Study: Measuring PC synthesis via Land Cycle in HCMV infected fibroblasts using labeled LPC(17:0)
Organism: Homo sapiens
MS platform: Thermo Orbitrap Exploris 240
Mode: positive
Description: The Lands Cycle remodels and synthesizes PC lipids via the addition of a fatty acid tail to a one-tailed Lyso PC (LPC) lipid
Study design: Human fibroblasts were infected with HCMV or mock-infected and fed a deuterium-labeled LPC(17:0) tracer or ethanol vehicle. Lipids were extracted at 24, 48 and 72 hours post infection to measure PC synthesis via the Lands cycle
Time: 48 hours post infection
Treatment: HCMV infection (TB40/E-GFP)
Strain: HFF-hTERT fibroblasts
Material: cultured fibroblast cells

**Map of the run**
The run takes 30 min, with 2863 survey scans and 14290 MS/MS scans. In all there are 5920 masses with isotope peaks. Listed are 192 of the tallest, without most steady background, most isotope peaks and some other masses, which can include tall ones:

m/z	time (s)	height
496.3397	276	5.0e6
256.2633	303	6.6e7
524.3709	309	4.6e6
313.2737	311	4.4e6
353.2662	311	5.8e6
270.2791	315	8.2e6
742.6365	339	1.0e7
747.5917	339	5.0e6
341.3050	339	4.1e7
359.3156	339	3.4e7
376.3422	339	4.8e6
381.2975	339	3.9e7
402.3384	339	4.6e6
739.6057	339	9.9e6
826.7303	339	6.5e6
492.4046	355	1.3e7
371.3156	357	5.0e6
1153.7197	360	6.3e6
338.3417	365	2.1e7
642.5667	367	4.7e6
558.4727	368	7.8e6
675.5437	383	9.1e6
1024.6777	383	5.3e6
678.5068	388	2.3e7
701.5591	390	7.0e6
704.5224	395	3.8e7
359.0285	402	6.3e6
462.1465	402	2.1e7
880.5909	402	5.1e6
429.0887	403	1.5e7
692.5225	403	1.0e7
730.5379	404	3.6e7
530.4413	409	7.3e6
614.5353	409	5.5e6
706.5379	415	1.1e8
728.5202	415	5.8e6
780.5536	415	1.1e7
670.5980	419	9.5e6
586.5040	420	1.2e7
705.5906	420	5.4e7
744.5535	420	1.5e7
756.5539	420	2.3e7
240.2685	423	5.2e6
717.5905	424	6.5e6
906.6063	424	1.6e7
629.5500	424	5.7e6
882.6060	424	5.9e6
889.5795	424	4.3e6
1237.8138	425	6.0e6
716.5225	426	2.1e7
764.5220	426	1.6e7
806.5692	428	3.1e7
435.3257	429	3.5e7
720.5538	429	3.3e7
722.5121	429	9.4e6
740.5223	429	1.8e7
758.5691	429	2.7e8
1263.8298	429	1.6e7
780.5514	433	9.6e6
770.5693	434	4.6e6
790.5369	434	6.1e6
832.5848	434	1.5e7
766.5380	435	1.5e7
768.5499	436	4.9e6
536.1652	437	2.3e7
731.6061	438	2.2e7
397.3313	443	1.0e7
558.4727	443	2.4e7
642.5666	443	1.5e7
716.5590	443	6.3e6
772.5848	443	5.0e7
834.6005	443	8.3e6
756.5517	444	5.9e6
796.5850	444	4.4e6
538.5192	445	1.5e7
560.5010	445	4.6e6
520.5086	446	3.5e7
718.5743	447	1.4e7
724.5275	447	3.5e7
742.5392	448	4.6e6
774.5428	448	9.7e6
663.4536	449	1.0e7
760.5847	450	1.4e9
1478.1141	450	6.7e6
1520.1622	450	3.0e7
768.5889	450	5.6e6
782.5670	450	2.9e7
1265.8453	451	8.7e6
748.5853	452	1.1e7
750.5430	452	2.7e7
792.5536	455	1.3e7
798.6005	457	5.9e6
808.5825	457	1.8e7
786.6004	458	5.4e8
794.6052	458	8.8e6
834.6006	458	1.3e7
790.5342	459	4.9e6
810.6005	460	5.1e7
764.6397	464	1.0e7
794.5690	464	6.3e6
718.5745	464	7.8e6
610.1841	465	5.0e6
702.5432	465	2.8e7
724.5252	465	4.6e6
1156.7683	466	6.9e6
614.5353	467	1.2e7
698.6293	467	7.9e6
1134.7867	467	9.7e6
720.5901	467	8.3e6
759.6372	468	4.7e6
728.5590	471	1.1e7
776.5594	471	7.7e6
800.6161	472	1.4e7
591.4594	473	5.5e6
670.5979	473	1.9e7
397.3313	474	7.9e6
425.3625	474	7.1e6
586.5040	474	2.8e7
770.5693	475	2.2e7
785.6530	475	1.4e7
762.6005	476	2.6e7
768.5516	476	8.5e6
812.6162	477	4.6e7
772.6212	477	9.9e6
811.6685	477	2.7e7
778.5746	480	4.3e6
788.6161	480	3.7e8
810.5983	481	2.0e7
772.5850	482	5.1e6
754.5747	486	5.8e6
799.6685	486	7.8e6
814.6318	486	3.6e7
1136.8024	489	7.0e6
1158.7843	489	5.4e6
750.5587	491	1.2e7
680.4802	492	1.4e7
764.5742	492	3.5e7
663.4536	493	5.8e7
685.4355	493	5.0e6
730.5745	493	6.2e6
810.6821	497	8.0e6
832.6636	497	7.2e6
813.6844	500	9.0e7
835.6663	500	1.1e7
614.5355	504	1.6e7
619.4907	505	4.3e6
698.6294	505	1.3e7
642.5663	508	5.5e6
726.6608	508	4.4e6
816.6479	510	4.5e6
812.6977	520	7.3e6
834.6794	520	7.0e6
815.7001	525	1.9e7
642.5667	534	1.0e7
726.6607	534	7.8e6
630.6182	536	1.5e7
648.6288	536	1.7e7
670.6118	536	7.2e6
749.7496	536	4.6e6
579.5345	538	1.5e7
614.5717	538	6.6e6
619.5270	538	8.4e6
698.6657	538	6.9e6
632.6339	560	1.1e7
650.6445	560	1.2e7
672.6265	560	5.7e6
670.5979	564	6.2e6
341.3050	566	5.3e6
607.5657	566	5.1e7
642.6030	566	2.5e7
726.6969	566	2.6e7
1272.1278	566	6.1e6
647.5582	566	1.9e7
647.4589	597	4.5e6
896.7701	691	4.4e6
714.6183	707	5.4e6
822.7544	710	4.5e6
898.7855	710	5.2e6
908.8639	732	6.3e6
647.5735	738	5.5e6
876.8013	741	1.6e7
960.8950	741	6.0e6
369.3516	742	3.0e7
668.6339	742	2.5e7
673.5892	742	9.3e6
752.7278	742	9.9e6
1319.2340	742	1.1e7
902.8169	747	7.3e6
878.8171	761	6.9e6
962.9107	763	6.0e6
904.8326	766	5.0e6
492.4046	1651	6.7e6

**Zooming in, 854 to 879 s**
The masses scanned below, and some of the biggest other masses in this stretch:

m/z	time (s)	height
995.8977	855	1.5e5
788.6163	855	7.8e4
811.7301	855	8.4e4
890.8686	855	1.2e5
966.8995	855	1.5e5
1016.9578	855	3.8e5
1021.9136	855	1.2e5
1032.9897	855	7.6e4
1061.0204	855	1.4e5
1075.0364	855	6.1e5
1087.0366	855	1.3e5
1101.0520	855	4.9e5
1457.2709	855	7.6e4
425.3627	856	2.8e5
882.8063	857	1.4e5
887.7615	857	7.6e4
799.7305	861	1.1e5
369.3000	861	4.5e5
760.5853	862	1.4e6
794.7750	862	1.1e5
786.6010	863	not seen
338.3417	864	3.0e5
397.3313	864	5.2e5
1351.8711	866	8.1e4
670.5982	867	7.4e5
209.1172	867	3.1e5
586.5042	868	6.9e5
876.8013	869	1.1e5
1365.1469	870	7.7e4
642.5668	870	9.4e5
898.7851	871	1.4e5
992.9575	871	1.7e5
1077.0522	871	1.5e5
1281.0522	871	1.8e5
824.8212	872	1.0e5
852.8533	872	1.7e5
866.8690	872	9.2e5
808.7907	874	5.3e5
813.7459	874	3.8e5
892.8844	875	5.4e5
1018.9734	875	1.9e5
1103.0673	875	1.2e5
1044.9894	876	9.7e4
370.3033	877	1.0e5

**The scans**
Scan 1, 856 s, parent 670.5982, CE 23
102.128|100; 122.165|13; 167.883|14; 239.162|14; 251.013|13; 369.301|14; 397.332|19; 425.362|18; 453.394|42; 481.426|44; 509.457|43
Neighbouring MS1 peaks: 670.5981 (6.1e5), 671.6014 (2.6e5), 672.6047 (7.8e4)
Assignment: Composition C40H80NO6+; not identified further. Likely class: Glycerolipids.
Fragment ions:
  509.457: C32H61O4+
  481.426: C30H57O4+
  453.394: C28H53O4+
  425.362: C26H49O4+
  397.332: C24H45O4+
  369.301: C22H41O4+

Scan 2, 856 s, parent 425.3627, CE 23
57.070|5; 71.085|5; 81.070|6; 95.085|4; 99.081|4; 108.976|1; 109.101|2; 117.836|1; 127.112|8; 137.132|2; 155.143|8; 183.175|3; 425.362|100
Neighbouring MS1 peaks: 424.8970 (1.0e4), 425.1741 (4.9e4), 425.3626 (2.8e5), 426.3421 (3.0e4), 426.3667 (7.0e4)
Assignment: Composition C26H49O4+; not identified further. Possibly formed in the source.
Fragment ions:
  425.362: precursor
  183.175: C12H23O+
  155.143: C10H19O+
  137.132: C10H17+
  127.112: C8H15O+
  109.101: C8H13+
  99.081: C6H11O+
  95.085: C7H11+
  81.070: C6H9+
  71.085: C5H11+
  57.070: C4H9+

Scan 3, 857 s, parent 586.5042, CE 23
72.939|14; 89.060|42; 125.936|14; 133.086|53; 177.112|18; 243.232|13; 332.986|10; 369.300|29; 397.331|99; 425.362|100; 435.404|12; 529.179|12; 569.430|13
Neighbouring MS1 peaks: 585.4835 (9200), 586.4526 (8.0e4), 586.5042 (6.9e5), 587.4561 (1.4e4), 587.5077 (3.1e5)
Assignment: Ion formula probably C34H68NO6+.
Fragment ions:
  425.362: C26H49O4+
  397.331: C24H45O4+
  369.300: C22H41O4+
  243.232: C15H31O2+

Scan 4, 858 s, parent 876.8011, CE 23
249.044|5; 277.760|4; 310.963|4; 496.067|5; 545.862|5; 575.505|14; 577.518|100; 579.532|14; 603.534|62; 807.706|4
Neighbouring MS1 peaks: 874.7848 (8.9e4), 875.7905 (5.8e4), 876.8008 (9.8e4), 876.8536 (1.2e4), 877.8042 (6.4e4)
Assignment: Level 3: TG 52:2 | C55H102O6 | [M+NH4]+.
Fragment ions:
  603.534: C39H71O4+
  577.518: C37H69O4+

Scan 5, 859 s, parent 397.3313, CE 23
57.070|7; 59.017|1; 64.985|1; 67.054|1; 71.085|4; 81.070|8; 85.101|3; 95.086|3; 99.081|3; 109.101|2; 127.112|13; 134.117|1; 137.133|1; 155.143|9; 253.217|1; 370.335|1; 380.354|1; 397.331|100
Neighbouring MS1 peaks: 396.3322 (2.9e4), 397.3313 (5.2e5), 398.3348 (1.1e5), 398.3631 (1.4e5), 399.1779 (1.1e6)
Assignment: Composition C24H45O4+; not identified further.
Fragment ions:
  397.331: precursor
  253.217: C16H29O2+
  155.143: C10H19O+
  137.133: C10H17+
  127.112: C8H15O+
  109.101: C8H13+
  99.081: C6H11O+
  95.086: C7H11+
  85.101: C6H13+
  81.070: C6H9+
  71.085: C5H11+
  67.054: C5H7+
  57.070: C4H9+

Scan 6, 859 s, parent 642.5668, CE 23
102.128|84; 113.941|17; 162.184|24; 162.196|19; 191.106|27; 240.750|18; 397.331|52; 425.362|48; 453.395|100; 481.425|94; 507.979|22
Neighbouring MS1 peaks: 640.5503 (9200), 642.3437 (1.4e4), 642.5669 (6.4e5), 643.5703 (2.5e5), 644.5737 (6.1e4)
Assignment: Composition C38H76NO6+; not identified further. Likely class: Glycerolipids.
Fragment ions:
  481.425: C30H57O4+
  453.395: C28H53O4+
  425.362: C26H49O4+
  397.331: C24H45O4+
  191.106: C12H15O2+

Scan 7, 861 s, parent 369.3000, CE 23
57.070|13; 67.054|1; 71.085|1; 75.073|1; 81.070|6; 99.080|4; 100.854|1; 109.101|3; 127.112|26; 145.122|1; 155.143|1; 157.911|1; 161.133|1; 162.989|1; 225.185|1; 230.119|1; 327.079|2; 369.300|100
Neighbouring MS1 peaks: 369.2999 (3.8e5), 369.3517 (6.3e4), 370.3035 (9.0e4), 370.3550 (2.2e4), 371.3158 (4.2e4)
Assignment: Composition C22H41O4+; not identified further. Possibly formed in the source.
Fragment ions:
  369.300: precursor
  225.185: C14H25O2+
  127.112: C8H15O+
  109.101: C8H13+
  99.080: C6H11O+
  81.070: C6H9+
  71.085: C5H11+
  57.070: C4H9+

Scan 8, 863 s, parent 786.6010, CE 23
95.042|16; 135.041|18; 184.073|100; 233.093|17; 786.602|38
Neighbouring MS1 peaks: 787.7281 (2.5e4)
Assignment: Composition C44H85NO8P+; not identified further.
Fragment ions:
  786.602: precursor
  233.093: C10H18O4P+
  184.073: C5H15NO4P+

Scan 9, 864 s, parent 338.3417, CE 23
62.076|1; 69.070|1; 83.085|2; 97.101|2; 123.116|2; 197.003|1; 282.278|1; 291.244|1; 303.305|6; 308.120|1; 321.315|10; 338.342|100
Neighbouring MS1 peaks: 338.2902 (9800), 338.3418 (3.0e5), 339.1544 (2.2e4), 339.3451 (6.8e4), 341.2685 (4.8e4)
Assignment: Composition C22H44NO+; not identified further.
Fragment ions:
  338.342: precursor
  321.315: C22H41O+
  303.305: C22H39+
  123.116: C9H15+
  97.101: C7H13+
  83.085: C6H11+
  69.070: C5H9+

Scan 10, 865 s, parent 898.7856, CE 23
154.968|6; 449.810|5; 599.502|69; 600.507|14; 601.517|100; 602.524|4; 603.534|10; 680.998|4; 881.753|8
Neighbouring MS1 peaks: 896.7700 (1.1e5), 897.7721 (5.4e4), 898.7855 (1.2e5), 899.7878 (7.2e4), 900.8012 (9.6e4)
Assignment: Lipid: TG 54:5 (C57H100O6, [M+NH4]+). Only the total of carbons and double bonds is known.
Fragment ions:
  603.534: C39H71O4+
  601.517: C39H69O4+
  599.502: C39H67O4+

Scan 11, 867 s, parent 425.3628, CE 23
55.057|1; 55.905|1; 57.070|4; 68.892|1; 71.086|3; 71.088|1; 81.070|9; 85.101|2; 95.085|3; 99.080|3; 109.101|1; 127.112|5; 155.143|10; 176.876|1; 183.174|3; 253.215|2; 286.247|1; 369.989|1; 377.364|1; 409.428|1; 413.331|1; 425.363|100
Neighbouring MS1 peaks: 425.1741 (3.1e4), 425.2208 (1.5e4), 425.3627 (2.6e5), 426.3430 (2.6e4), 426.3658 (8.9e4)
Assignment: Composition C26H49O4+; not identified further. Possibly formed in the source.
Fragment ions:
  425.363: precursor
  183.174: C12H23O+
  155.143: C10H19O+
  127.112: C8H15O+
  109.101: C8H13+
  99.080: C6H11O+
  95.085: C7H11+
  85.101: C6H13+
  81.070: C6H9+
  71.086: C5H11+
  57.070: C4H9+

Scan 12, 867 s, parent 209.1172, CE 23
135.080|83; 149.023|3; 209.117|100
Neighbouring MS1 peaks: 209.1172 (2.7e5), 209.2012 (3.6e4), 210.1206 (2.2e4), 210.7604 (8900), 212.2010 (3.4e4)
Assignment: Composition C12H17O3+; not identified further.
Fragment ions:
  209.117: precursor
  135.080: C9H11O+

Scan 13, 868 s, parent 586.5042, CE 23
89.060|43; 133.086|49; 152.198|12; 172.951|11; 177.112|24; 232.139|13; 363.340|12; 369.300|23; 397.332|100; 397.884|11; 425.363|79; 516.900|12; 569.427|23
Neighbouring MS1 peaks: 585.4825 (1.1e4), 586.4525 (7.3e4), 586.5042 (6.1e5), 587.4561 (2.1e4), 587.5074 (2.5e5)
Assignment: Ion formula probably C34H68NO6+.
Fragment ions:
  425.363: C26H49O4+
  397.332: C24H45O4+
  369.300: C22H41O4+

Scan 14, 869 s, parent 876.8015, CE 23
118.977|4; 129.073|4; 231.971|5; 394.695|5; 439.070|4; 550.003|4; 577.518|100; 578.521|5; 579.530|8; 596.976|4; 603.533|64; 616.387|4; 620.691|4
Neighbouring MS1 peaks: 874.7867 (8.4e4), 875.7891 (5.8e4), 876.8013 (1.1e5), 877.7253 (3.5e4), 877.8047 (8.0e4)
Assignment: [M+NH4]+ of TG 52:2, C55H102O6 (rule-based lipid annotation).
Fragment ions:
  577.518: C37H69O4+

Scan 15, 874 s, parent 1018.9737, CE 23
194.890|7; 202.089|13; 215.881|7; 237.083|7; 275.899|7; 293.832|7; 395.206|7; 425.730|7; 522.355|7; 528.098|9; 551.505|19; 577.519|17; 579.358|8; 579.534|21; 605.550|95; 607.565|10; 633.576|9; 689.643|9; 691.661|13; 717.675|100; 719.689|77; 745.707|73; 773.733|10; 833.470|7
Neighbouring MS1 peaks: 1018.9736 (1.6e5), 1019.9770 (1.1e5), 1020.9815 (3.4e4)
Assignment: triacylglycerol; TG 62:1; C65H124O6; [M+NH4]+.
Fragment ions:
  745.707: C49H93O4+
  719.689: C47H91O4+
  717.675: C47H89O4+
  691.661: C45H87O4+
  689.643: C45H85O4+
  607.565: C39H75O4+
  605.550: C39H73O4+
  579.534: C37H71O4+
  577.519: C37H69O4+

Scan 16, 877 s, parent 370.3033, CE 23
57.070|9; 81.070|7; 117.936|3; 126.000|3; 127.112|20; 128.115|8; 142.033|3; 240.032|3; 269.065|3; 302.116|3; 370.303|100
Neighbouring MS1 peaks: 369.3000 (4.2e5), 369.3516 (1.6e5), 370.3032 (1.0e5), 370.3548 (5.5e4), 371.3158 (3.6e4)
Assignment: Composition C22H41O4+; not identified further. Likely class: Fatty Acyls. The selected precursor is its M+1 isotope peak.

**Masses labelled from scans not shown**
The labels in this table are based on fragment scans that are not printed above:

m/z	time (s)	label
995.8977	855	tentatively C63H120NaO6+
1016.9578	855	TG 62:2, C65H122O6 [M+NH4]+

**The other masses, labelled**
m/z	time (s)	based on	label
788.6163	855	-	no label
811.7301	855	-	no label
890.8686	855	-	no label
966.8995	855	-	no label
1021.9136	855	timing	probably [M+Na]+ of the molecule that gives 1016.9578 (TG 62:2)
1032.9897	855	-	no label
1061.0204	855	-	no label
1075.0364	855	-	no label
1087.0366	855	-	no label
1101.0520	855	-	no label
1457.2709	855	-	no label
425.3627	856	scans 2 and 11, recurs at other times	C26H49O4+ (perhaps background, or a peak's tail)
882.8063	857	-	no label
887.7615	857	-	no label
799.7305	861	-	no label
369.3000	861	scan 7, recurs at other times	C22H41O4+ (perhaps background, or a peak's tail)
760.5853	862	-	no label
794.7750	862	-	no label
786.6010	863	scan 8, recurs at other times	C44H85NO8P+ (not in the survey scan, so doubtful) (perhaps background, or a peak's tail)
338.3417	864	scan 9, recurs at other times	C22H44NO+ (perhaps background, or a peak's tail)
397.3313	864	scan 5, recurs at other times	C24H45O4+ (perhaps background, or a peak's tail)
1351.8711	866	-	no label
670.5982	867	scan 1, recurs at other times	C40H80NO6+ (perhaps background, or a peak's tail)
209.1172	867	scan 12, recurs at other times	C12H17O3+ (perhaps background, or a peak's tail)
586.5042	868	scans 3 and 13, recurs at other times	tentatively C34H68NO6+ (perhaps background, or a peak's tail)
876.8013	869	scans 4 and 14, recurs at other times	TG 52:2, C55H102O6 [M+NH4]+ (perhaps background, or a peak's tail)
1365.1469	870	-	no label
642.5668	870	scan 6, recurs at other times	C38H76NO6+ (perhaps background, or a peak's tail)
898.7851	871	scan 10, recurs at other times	TG 54:5, C57H100O6 [M+NH4]+ (perhaps background, or a peak's tail)
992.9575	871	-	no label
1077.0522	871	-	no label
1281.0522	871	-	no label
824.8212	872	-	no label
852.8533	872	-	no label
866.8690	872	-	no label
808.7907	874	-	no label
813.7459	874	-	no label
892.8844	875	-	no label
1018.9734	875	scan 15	TG 62:1, C65H124O6 [M+NH4]+
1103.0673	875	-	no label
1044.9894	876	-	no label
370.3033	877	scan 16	perhaps an isotope peak of C22H41O4+

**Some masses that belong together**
- At 855 s, 2 masses probably come from one molecule, TG 62:2 (C65H122O6): 1016.9578 [M+NH4]+ and 1021.9136 [M+Na]+.